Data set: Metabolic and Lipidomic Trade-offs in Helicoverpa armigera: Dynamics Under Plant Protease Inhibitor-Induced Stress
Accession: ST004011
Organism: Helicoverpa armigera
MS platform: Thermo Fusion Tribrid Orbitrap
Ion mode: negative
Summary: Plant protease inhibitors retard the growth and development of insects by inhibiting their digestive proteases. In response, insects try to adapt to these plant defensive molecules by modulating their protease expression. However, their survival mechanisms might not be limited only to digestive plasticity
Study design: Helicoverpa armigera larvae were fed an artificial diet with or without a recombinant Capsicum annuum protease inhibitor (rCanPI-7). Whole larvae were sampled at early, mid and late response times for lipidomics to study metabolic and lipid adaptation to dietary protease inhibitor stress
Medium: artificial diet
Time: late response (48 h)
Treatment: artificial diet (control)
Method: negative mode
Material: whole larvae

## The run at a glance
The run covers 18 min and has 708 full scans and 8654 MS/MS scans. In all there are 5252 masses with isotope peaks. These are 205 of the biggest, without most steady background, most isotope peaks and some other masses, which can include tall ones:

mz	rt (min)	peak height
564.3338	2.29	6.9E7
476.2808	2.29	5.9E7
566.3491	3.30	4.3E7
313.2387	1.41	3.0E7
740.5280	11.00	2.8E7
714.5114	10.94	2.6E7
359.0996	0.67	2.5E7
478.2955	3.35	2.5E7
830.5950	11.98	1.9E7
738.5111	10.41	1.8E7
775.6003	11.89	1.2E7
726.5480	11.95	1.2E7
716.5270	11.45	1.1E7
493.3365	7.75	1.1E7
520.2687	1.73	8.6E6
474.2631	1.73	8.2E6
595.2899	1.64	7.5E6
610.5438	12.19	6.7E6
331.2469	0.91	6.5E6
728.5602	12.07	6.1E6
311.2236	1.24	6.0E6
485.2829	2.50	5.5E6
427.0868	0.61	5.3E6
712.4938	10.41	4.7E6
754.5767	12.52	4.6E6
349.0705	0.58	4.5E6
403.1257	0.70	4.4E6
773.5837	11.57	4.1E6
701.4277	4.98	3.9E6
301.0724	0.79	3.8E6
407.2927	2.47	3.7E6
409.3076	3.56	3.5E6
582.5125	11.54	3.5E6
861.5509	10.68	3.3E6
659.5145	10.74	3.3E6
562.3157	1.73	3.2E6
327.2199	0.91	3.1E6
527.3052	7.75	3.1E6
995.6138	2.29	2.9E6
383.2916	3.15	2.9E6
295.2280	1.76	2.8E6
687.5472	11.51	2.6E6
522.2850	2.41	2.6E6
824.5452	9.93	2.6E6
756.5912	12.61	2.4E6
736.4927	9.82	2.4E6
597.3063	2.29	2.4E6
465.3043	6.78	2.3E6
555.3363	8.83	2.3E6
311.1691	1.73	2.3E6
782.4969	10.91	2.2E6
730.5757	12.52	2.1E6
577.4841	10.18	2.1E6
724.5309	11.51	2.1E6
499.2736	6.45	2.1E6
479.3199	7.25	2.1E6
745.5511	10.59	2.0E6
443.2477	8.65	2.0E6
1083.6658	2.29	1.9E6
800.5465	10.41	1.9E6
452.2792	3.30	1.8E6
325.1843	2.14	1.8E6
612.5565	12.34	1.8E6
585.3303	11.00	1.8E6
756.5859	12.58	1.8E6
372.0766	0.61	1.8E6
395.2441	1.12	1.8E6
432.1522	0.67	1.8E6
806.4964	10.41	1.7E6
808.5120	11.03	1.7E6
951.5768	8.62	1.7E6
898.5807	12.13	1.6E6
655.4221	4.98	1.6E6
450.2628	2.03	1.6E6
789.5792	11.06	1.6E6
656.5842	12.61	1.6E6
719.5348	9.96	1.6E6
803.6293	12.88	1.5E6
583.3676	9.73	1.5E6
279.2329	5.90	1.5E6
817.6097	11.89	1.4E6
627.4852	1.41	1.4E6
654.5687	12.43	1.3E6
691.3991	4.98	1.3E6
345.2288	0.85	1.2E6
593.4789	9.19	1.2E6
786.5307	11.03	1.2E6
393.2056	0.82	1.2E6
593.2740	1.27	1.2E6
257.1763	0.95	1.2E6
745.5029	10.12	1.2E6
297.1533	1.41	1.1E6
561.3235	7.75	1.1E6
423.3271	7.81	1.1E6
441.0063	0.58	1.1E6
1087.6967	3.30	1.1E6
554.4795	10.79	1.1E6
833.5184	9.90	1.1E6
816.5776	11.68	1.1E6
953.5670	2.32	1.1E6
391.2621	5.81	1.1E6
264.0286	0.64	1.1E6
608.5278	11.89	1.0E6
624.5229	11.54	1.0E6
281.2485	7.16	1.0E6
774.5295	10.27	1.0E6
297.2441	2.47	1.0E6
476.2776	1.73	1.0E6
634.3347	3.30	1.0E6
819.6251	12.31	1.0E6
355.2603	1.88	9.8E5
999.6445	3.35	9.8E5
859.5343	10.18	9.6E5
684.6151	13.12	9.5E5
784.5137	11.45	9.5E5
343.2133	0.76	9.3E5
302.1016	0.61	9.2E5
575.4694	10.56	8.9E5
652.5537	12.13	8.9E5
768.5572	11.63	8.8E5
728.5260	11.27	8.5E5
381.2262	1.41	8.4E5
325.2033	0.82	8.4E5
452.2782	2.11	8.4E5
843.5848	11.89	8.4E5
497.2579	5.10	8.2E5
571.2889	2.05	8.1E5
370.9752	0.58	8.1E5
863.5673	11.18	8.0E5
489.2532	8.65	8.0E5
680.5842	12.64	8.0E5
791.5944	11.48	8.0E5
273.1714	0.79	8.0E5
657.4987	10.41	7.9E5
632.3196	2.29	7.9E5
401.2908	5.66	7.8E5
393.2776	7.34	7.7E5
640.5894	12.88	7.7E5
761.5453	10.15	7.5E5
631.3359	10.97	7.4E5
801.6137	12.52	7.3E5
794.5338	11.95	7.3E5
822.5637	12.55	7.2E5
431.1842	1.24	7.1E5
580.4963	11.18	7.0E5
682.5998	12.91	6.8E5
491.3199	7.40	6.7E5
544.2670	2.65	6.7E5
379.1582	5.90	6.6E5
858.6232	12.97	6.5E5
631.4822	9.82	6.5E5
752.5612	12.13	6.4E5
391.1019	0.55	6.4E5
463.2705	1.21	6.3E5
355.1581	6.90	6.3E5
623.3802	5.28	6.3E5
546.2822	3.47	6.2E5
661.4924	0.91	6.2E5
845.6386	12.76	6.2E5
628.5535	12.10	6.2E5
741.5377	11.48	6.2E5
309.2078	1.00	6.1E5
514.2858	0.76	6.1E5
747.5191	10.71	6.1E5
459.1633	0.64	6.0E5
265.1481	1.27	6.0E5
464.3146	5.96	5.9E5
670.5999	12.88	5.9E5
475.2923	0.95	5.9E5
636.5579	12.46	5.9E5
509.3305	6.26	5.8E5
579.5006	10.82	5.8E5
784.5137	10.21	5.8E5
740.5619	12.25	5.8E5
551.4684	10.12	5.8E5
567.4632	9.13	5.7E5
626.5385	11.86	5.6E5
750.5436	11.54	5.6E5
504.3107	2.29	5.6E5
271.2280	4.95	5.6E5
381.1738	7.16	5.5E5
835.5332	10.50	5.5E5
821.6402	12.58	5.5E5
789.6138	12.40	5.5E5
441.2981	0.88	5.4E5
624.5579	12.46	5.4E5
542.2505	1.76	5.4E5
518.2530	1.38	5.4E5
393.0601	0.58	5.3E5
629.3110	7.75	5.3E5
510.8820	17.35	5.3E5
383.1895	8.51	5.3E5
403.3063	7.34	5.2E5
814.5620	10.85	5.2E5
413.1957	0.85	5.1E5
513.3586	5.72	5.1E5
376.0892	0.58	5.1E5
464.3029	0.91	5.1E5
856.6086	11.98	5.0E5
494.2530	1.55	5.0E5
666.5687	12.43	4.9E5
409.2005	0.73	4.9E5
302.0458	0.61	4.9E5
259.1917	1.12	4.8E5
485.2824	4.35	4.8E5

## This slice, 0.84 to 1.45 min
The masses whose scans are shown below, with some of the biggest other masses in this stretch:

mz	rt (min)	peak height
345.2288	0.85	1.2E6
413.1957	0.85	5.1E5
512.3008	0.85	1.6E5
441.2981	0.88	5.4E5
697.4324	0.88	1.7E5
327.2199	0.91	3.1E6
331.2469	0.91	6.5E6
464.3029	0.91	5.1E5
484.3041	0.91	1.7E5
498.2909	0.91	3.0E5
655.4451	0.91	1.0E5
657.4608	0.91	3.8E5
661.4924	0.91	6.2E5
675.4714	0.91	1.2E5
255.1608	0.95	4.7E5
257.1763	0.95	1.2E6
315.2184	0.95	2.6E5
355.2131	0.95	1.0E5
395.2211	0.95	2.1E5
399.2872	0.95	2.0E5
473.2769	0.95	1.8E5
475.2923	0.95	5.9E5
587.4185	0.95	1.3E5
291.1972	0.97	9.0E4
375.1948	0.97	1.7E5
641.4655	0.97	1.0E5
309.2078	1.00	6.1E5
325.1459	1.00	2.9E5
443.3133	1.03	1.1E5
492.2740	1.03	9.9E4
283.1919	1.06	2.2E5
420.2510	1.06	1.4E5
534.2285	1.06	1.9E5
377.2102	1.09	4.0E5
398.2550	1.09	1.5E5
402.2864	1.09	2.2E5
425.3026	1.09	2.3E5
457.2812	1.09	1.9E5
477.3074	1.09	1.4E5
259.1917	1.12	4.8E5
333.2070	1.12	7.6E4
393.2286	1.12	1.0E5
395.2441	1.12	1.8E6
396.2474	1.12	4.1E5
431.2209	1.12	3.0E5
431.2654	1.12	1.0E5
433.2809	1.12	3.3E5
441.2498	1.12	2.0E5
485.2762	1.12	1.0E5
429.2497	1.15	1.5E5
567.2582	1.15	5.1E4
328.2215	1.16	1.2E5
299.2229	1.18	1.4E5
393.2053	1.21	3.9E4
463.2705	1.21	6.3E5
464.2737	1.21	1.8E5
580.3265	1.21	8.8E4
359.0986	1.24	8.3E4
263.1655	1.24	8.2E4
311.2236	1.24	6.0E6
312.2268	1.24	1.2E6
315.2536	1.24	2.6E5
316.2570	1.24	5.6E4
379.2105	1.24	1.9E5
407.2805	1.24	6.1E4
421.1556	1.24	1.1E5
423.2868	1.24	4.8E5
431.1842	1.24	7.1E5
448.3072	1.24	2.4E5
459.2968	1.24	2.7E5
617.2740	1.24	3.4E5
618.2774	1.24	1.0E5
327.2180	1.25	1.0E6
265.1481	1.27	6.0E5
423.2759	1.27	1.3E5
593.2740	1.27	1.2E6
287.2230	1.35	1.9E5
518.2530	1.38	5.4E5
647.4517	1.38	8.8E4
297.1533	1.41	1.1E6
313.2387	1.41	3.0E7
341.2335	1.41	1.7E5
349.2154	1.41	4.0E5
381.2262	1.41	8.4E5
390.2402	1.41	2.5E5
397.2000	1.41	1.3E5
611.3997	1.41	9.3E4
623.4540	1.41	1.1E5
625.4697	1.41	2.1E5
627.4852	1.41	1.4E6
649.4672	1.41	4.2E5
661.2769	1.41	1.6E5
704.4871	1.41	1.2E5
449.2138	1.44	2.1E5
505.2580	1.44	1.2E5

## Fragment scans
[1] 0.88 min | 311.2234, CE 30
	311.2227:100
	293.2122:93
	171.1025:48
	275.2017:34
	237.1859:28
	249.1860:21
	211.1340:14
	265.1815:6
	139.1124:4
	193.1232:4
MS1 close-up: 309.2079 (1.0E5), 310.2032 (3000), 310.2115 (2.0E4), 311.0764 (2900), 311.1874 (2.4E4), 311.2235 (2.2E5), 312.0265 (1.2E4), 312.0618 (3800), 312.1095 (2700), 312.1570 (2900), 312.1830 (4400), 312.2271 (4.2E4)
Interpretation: The ion is C18H31O4-. Estimated probability 1.00.

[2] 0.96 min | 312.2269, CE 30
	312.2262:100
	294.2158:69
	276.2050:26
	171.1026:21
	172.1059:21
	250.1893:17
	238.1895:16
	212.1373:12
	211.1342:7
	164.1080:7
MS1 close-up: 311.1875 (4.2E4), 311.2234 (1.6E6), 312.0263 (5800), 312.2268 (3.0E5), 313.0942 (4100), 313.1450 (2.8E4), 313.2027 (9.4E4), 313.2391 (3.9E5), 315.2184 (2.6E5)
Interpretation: Mass differences fit H2O to 294.2158, 2 H2O to 276.2050. The ion is C18H31O4-. The selected precursor is its M+1 isotope peak.

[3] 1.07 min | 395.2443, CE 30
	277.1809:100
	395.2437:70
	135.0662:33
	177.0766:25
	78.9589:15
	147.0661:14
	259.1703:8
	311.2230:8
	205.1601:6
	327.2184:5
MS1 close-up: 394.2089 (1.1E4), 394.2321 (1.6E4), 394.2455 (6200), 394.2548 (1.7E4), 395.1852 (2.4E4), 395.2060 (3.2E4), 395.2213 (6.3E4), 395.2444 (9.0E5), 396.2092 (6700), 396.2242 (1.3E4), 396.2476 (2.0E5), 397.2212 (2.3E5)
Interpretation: Tentative composition C22H35O6-. Possibly formed in the source. Estimated probability 0.78.

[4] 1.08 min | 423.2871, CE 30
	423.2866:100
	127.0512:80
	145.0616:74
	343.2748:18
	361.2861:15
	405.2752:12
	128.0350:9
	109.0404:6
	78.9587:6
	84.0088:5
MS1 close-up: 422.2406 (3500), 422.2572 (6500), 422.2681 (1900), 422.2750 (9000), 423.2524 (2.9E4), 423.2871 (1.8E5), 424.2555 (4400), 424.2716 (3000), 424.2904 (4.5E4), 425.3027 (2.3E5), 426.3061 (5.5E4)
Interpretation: Ion C23H39N2O5-, likely [M-H]- of C23H40N2O5; structure open. Estimated probability 0.98.

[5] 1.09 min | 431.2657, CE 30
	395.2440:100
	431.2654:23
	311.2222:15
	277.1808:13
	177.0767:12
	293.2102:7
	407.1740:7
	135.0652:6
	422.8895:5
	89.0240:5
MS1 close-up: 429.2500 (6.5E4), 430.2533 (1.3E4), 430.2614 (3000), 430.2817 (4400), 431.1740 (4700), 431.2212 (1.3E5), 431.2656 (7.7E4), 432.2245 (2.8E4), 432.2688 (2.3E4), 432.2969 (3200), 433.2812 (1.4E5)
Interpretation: Mass differences fit 2 H2O to 395.2440. Tentative composition C22H39O8-. Estimated probability 0.68. The spectrum may be mixed.

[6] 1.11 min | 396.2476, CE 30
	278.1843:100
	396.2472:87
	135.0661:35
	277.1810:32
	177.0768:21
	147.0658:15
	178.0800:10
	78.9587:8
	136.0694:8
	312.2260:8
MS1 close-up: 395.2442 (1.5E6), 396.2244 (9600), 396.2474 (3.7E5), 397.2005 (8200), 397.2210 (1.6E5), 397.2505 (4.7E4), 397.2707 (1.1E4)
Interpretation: Tentative composition C22H35O6-. The selected precursor is its M+1 isotope peak.

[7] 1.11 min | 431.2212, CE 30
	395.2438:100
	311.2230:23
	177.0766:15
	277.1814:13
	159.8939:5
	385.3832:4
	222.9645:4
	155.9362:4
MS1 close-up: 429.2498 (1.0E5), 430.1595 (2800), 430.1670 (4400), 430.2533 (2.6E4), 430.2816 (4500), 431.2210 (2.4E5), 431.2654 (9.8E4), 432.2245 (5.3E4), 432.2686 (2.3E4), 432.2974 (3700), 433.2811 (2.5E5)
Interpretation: Elutes with scan 3, and the two masses fit one molecule, C22H36O6, as [M-H]- there and [M+Cl]- here. Mass differences fit HCl to 395.2438. Tentatively CC(C)(C)c1cc(CCC(=O)OCC(CO)(CO)CO)cc(C(C)(C)C)c1O (C22H36O6, [M+Cl]-). Estimated probability 0.50.
Structure candidates for C22H36O6 [M+Cl]-, most likely first:
- CC(C)(C)c1cc(CCC(=O)OCC(CO)(CO)CO)cc(C(C)(C)C)c1O (50%)
- CC(C)(C)c1cc(CCC(=O)C(O)C(CO)(CO)CO)cc(C(C)(C)C)c1O (4%)
- CCCCc1cc(CCC(=O)OCC(CO)(CO)CO)cc(CCCC)c1O (3%)
- not listed (43%)

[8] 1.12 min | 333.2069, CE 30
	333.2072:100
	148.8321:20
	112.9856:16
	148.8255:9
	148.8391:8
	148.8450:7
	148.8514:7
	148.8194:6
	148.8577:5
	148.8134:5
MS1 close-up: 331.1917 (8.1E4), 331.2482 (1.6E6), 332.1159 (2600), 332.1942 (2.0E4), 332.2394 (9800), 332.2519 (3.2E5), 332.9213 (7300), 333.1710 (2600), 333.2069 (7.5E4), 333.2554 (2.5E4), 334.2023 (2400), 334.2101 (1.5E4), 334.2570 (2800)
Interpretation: Tentative composition C18H30NaO4-. Another ion of the same compound would help confirm this.

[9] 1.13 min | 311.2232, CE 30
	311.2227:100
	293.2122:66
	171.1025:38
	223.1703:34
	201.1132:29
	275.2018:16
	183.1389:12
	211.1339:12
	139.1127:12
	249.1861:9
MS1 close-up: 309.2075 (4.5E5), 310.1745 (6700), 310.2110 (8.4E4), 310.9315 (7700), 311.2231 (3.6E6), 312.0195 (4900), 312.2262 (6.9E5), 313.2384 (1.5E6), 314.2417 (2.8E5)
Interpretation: The ion is C18H31O4-. Estimated probability 1.00.

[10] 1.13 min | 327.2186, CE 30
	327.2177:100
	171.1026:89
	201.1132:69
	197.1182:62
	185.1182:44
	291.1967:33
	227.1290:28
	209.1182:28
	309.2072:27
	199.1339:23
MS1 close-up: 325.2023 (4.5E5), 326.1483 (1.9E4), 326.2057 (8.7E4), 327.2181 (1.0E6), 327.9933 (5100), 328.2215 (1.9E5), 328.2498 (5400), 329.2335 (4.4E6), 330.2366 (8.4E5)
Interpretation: The ion is C18H31O5-. Estimated probability 1.00.

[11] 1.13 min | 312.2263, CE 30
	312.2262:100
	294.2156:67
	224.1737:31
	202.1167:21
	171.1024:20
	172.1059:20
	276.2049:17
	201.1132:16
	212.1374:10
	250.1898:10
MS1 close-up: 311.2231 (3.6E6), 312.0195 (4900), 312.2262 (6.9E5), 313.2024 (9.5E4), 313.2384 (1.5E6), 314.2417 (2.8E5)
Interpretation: Mass differences fit H2O to 294.2156, 2 H2O to 276.2049. The ion is C18H31O4-. The selected precursor is its M+1 isotope peak.

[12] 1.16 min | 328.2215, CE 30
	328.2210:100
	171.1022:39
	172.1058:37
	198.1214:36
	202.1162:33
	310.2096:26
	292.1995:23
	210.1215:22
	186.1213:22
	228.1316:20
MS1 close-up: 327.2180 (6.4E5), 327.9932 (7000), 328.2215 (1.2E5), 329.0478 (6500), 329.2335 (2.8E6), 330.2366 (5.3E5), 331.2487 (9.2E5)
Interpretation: Mass differences fit H2O to 310.2096, 2 H2O to 292.1995. The ion is C18H31O5-. The selected precursor is its M+1 isotope peak.

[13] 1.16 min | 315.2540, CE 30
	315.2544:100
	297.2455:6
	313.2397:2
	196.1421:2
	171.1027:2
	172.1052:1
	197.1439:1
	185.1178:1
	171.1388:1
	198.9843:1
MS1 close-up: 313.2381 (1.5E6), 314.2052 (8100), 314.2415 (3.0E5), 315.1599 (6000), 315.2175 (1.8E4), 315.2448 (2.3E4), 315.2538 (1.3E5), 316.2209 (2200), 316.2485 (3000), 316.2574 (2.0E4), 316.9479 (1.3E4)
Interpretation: The ion is C18H35O4-.

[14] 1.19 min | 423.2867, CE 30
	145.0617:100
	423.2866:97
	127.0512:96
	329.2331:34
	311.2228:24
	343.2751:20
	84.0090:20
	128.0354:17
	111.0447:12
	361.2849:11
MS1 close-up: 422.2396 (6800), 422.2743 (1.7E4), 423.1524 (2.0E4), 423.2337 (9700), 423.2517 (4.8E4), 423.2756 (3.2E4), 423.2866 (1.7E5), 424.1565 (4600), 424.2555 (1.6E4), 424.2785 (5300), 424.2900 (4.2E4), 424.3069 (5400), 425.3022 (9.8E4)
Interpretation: Ion C23H39N2O5-, likely [M-H]- of C23H40N2O5; structure open. Estimated probability 0.95. Likely class: Carboxylic acids and derivatives.

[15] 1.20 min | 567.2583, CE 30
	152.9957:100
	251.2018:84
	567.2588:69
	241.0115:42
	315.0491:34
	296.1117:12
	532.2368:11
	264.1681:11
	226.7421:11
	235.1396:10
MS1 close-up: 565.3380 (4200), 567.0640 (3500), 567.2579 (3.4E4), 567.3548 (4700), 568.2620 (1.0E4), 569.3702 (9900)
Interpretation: [M-H]- of LPI 16:2, C25H45O12P (rule-based lipid annotation). Double-bond position and branching are not determined.

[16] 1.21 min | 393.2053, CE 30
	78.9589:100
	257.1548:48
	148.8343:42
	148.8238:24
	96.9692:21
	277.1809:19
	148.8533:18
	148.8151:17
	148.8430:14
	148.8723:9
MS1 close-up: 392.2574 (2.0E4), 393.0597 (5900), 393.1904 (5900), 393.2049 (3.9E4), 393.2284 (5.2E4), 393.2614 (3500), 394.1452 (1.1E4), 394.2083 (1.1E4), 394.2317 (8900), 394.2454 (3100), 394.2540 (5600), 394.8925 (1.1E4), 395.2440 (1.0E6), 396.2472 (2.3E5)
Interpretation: The ion is C18H34O7P-. This scan alone may not settle the call. Estimated probability 0.94. The spectrum may be mixed.

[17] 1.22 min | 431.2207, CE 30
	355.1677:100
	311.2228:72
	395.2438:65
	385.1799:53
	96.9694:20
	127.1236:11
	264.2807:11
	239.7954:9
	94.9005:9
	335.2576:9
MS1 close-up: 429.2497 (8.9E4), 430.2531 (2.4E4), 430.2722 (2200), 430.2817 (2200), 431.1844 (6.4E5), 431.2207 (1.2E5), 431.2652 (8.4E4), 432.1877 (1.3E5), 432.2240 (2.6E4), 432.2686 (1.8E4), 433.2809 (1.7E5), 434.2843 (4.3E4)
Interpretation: Comes out with scan 3, and the two masses fit one molecule, C22H36O6, as [M-H]- there and [M+Cl]- here. Mass differences fit HCl to 395.2438, C2H6O to 385.1799. Tentatively CC(C)(C)c1cc(CCC(=O)OCC(CO)(CO)CO)cc(C(C)(C)C)c1O (C22H36O6, [M+Cl]-). Another ion of the same compound would help confirm this. Estimated probability 0.62. The spectrum may be mixed.

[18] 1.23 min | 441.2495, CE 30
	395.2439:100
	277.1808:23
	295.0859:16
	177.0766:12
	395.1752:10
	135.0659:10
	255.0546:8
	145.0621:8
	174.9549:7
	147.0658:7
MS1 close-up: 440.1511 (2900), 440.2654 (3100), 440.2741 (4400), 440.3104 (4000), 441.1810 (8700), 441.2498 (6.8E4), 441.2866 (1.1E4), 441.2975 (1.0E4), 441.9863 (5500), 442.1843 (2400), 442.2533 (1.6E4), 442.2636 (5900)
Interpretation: Elutes with scan 7, and together they fit one molecule, C22H36O6, as [M+Cl]- there and [M+HCOO]- here. That would make the ion C23H37O8-.

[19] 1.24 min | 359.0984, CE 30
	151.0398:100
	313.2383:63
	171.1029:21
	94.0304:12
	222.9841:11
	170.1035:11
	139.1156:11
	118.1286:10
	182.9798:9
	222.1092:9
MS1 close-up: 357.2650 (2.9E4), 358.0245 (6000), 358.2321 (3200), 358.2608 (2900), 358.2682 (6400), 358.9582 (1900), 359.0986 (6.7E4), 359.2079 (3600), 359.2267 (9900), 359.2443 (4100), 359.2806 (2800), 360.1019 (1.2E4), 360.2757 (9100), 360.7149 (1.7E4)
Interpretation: Ion C15H19O10-, likely [M+HCOO]- of C14H18O8; structure open. This scan alone may not settle the call. Estimated probability 0.89.
Structure candidates for C14H18O8 [M+HCOO]-, most likely first:
- COC(=O)c1ccc(OC2OC(CO)C(O)C(O)C2O)cc1 (10%)
- not listed (90%)

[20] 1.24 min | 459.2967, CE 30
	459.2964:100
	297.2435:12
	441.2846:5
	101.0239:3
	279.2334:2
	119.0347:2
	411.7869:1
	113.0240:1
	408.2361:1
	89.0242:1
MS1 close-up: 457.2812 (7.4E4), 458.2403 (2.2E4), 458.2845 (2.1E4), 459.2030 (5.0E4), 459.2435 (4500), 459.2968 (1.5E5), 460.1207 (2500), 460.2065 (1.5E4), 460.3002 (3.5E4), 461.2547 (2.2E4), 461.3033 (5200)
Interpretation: Ion C24H43O8-, likely [M-H]- of C24H44O8; structure open. Estimated probability 0.97.
Structure candidates for C24H44O8 [M-H]-, most likely first:
- 17-hydroxyoctadec-9-enoic acid 17-O-glucoside, CC(CCCCCCC=CCCCCCCCC(=O)O)OC1OC(CO)C(O)C(O)C1O (13%)
- 18-hydroxyoctadec-9-enoic acid 18-O-glucoside, O=C(O)CCCCCCCC=CCCCCCCCCOC1OC(CO)C(O)C(O)C1O (8%)
- CCCCCCC(CC=CCCCCCCCC(=O)O)OC1OC(CO)C(O)C(O)C1O (in silico) (6%)
- not listed (73%)

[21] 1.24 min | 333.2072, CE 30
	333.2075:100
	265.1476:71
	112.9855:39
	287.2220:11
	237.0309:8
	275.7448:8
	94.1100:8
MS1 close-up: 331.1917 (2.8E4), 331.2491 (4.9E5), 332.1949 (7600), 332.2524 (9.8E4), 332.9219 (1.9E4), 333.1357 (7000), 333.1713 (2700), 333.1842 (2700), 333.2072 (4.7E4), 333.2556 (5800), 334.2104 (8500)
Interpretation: Tentative composition C20H29O4-. Possibly formed in the source.

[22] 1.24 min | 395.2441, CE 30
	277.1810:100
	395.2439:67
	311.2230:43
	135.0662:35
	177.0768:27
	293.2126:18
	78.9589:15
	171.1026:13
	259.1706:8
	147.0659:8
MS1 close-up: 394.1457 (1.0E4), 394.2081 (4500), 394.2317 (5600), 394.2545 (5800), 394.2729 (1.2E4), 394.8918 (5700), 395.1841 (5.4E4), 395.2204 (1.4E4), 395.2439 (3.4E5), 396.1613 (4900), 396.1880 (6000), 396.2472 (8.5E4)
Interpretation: Elutes with scan 7, and the two masses fit one molecule, C22H36O6, as [M+Cl]- there and [M-H]- here. Tentatively CC(C)(C)c1cc(CCC(=O)OCC(CO)(CO)CO)cc(C(C)(C)C)c1O (C22H36O6, [M-H]-). Estimated probability 0.64.
Structure candidates for C22H36O6 [M-H]-, most likely first:
- CC(C)(C)c1cc(CCC(=O)OCC(CO)(CO)CO)cc(C(C)(C)C)c1O (64%)
- not listed (36%)

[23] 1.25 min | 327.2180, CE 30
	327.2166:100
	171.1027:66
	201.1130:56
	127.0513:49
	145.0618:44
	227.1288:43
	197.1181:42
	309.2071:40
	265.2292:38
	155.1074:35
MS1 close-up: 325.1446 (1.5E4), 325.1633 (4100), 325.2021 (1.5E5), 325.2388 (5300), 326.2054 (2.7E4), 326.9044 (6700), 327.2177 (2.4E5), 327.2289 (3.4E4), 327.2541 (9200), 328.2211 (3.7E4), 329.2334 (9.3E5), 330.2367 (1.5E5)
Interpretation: Mass differences fit H2O to 309.2071. Ion C18H31O5-, likely [M-H]- of C18H32O5; structure open. Estimated probability 0.89.

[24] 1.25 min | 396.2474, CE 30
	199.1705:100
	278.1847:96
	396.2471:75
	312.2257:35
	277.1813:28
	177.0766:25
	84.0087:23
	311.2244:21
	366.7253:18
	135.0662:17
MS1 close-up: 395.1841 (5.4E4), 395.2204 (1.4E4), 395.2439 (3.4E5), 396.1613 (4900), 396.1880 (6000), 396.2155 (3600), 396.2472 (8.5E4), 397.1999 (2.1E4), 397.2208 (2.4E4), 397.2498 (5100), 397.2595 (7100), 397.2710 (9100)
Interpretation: Tentative composition C22H35O6-. The selected precursor is its M+1 isotope peak.

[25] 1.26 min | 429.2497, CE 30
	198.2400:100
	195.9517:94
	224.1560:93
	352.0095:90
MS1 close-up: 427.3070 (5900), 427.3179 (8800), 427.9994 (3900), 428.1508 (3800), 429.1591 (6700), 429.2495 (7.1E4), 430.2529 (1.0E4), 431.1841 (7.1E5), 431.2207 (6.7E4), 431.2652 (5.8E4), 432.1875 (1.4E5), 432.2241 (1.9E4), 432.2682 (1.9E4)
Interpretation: Tentative composition C22H37O8-. This scan alone may not settle the call. Some main peaks are unassigned, so the spectrum may be mixed.

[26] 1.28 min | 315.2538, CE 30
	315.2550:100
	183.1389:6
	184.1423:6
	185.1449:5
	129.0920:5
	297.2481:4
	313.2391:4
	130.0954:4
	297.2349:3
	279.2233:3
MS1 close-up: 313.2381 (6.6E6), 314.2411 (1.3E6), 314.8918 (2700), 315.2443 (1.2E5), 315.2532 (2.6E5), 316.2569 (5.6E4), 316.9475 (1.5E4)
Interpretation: The ion is C18H35O4-.

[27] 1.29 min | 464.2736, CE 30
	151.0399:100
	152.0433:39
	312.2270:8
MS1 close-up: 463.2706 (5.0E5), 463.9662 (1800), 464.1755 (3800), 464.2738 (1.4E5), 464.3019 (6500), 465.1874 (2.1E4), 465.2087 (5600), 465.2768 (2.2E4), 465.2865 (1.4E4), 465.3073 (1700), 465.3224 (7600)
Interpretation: Ion C26H39O7-, likely [M-H]- of C26H40O7; structure open. The selected precursor is its M+1 isotope peak. Estimated probability 0.80.

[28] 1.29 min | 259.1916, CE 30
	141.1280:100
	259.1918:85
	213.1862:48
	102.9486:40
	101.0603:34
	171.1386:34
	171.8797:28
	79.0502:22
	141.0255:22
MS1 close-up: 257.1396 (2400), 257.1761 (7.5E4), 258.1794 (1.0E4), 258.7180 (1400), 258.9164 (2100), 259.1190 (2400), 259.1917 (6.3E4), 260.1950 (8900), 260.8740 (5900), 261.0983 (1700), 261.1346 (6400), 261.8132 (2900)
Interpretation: The ion is C14H27O4-. Estimated probability 1.00. Likely class: Fatty Acyls.

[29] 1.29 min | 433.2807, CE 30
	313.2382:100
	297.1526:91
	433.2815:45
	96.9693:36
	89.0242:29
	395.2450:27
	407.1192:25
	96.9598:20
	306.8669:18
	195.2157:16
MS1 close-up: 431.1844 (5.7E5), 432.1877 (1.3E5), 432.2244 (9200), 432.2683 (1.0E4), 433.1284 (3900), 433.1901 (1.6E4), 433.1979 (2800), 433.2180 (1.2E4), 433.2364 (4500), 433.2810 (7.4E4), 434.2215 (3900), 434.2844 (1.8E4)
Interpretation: The ion is C22H41O8-. This scan alone may not settle the call.

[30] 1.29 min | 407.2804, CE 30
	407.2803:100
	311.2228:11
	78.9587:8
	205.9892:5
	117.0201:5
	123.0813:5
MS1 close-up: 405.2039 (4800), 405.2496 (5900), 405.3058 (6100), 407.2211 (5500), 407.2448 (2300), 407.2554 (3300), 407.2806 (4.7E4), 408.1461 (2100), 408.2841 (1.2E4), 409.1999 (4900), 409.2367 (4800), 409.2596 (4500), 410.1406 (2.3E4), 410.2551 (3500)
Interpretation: The ion is C24H39O5-. Estimated probability 0.92.

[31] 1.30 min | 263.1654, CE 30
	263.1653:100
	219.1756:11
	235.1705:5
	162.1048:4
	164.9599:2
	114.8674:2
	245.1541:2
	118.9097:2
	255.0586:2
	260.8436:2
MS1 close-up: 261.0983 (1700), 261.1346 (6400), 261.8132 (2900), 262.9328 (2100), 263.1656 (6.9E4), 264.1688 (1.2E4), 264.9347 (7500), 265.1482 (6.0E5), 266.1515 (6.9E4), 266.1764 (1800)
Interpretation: Ion C16H23O3-, likely [M-H]- of C16H24O3; structure open. Estimated probability 0.91.
Structure candidates for C16H24O3 [M-H]-, most likely first:
- 2-(3,5-ditert-butyl-4-hydroxyphenyl)acetic acid, CC(C)(C)c1cc(CC(=O)O)cc(C(C)(C)C)c1O (19%)
- not listed (81%)

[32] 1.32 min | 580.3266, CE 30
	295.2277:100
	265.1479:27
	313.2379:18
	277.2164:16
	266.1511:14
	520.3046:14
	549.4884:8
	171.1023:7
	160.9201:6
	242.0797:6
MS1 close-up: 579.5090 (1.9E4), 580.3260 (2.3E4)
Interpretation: Mass differences fit C2H4O2 to 520.3046. Tentatively the lipid LPC 18:2;O (C26H50NO8P, [M+HCOO]-). Estimated probability 0.64.

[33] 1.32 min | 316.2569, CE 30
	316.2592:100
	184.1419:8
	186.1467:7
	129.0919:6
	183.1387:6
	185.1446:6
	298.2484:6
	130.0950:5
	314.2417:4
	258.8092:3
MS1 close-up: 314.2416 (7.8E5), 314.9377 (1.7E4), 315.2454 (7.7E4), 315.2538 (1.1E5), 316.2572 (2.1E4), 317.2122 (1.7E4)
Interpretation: Tentative composition C18H35O4-. The selected precursor is its M+1 isotope peak.

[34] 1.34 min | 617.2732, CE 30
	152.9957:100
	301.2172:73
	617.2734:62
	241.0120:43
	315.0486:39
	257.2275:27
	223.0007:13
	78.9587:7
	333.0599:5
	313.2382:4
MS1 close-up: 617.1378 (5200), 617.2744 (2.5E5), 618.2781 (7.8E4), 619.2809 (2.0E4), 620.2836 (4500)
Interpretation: [M-H]- of LPI 20:5, C29H47O12P (rule-based lipid annotation).

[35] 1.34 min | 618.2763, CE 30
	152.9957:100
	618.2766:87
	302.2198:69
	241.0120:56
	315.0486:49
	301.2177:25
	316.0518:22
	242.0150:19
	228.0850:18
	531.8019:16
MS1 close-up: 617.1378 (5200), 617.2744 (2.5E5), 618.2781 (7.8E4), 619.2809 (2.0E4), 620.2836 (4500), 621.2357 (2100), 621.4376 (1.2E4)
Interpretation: The ion is C29H46O12P-. Estimated probability 0.98. Likely class: Glycerophospholipids. The selected precursor is its M+1 isotope peak.

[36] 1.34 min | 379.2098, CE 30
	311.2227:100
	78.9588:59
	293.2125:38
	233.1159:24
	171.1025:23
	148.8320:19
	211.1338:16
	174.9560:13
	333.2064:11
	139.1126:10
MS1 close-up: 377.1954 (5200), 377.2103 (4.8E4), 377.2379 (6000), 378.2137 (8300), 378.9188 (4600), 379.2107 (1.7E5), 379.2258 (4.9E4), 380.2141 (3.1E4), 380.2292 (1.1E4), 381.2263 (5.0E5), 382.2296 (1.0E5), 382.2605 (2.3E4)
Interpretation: The ion is C19H32NaO6-. Another ion of the same compound would help confirm this. Estimated probability 0.98.

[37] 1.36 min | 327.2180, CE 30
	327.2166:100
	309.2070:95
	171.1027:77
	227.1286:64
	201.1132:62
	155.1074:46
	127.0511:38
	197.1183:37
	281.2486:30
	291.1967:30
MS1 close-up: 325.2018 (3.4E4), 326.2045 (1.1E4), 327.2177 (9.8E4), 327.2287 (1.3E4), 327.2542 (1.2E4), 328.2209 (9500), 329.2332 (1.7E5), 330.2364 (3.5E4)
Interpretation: Mass differences fit H2O to 309.2070, 2 H2O to 291.1967. Ion C18H31O5-, likely [M-H]- of C18H32O5; structure open. This scan alone may not settle the call. Estimated probability 0.70.

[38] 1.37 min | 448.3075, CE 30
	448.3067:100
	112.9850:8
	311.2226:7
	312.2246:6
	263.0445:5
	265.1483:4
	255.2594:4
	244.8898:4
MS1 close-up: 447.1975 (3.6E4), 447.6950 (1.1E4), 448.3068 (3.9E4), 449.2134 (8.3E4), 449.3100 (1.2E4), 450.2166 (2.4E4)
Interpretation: Tentative composition C26H42NO5-. This scan alone may not settle the call.

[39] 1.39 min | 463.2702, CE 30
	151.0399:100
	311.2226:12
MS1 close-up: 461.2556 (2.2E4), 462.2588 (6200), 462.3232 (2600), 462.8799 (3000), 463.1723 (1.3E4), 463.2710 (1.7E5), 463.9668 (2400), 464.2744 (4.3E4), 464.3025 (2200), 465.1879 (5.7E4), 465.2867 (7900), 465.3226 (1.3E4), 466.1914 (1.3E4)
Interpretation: Ion C26H39O7-, likely [M-H]- of C26H40O7; structure open. Estimated probability 0.85.

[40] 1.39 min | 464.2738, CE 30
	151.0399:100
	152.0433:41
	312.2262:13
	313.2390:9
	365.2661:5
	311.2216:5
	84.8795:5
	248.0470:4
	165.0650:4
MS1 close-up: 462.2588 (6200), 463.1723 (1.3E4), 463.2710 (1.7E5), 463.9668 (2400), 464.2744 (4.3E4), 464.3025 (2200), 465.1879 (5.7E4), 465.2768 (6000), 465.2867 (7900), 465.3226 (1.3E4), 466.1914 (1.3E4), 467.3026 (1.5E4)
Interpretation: Ion C26H39O7-, likely [M-H]- of C26H40O7; structure open. The selected precursor is its M+1 isotope peak. Estimated probability 0.80.

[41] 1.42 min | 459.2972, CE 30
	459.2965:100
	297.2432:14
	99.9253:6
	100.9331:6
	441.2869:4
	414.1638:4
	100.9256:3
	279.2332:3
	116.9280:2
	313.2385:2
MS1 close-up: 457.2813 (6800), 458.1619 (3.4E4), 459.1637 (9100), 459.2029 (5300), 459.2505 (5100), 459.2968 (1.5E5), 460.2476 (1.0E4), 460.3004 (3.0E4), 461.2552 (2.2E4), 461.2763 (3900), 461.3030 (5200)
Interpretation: Mass differences fit H2O to 441.2869, C6H10O4 to 313.2385, C6H10O5 to 297.2432, C6H12O6 to 279.2332. Ion C24H43O8-, likely [M-H]- of C24H44O8; structure open.

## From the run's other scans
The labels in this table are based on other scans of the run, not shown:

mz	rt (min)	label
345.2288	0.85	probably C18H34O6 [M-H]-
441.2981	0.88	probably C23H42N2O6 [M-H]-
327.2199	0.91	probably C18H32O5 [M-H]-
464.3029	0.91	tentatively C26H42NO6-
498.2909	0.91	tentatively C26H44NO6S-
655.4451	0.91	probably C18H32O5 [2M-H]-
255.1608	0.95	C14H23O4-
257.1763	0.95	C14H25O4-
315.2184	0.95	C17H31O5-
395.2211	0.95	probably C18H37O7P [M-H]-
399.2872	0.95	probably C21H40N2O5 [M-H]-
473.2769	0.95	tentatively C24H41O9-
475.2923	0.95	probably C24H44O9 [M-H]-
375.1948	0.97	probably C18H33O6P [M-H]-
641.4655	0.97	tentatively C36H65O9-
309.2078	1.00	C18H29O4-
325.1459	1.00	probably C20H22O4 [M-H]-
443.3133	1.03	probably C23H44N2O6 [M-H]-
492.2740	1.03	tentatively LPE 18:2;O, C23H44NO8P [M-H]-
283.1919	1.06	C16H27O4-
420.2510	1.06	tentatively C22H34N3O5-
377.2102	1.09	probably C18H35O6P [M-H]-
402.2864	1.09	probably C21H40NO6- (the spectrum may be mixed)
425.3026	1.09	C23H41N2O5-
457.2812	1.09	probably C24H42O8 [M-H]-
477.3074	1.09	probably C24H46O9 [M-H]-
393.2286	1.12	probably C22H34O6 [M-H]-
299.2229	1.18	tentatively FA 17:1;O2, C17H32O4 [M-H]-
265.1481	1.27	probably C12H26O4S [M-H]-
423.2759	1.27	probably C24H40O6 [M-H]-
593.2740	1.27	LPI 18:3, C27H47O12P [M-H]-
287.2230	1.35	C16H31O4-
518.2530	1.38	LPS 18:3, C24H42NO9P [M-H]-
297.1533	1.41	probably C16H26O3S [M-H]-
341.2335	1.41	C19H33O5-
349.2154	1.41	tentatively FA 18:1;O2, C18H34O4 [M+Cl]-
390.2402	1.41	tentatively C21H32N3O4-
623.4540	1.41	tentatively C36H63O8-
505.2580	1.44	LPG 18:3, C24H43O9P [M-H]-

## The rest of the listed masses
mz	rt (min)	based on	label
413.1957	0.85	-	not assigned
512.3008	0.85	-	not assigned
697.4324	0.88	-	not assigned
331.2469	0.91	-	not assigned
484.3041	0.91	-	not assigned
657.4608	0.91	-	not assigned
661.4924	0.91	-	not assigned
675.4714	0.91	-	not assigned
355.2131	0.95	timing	probably [M+HCOO]- of the molecule that gives 309.2078 (C18H30O4)
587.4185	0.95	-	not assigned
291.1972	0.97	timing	probably [M-H-H2O]- of the molecule that gives 309.2078 (C18H30O4)
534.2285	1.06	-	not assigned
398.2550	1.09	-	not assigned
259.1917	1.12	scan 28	C14H27O4-
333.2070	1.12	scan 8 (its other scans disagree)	tentatively C18H30NaO4-
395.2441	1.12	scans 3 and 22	tentatively CC(C)(C)c1cc(CCC(=O)OCC(CO)(CO)CO)cc(C(C)(C)C)c1O, C22H36O6 [M-H]-, usually a lab contaminant
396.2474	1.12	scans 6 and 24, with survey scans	probably an isotope peak of 395.2441
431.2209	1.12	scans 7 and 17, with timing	probably [M+Cl]- of the molecule that gives 395.2441 (C22H36O6), usually a lab contaminant
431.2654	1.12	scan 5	tentatively C22H39O8- (the spectrum may be mixed)
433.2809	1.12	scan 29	probably C22H41O8-
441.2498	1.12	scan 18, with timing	probably [M+HCOO]- of the molecule that gives 395.2441 (C22H36O6), usually a lab contaminant
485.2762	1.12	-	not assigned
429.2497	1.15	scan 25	tentatively C22H37O8- (the spectrum may be mixed)
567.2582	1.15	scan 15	LPI 16:2, C25H45O12P [M-H]-
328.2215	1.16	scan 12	perhaps an isotope peak of C18H31O5-
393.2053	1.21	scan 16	probably C18H34O7P- (the spectrum may be mixed)
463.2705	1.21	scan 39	probably C26H40O7 [M-H]-
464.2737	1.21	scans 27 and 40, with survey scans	probably an isotope peak of 463.2705
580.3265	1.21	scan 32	tentatively LPC 18:2;O, C26H50NO8P [M+HCOO]-
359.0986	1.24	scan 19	probably C14H18O8 [M+HCOO]-
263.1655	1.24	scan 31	probably C16H24O3 [M-H]-
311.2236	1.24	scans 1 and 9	C18H31O4-
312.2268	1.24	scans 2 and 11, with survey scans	probably an isotope peak of 311.2236
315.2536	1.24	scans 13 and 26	probably C18H35O4-
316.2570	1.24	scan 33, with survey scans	probably an isotope peak of 315.2536
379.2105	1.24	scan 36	probably C19H32NaO6-
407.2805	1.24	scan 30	C24H39O5-
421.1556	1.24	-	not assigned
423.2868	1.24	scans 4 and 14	probably C23H40N2O5 [M-H]-
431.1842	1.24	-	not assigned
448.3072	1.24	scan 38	tentatively C26H42NO5-
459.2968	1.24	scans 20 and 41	probably C24H44O8 [M-H]-
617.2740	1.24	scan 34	LPI 20:5, C29H47O12P [M-H]-
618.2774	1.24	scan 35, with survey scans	probably an isotope peak of 617.2740
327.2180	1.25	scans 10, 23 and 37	probably C18H32O5 [M-H]-
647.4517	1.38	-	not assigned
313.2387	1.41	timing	probably [M-H]- of the molecule that gives 349.2154 (tentatively FA 18:1;O2)
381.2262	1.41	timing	probably [M-H+HCOONa]- of the molecule that gives 349.2154 (tentatively FA 18:1;O2)
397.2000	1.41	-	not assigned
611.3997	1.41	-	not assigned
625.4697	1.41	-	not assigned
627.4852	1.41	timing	probably [2M-H]- of the molecule that gives 349.2154 (tentatively FA 18:1;O2)
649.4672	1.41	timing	probably [2M+Na-2H]- of the molecule that gives 349.2154 (tentatively FA 18:1;O2)
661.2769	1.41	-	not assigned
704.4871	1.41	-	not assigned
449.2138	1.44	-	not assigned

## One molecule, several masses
- At 1.00 min, 3 masses probably come from one molecule, C18H30O4: 309.2078 [M-H]-, 355.2131 [M+HCOO]- and 291.1972 [M-H-H2O]-.
- At 1.12 min, 3 masses probably come from one molecule, tentatively CC(C)(C)c1cc(CCC(=O)OCC(CO)(CO)CO)cc(C(C)(C)C)c1O (C22H36O6), usually a lab contaminant: 395.2441 [M-H]-, 441.2498 [M+HCOO]- and 431.2209 [M+Cl]-.
- At 1.41 min, 5 masses probably come from one molecule, tentatively FA 18:1;O2 (C18H34O4): 349.2154 [M+Cl]-, 313.2387 [M-H]-, 381.2262 [M-H+HCOONa]-, 627.4852 [2M-H]- and 649.4672 [2M+Na-2H]-.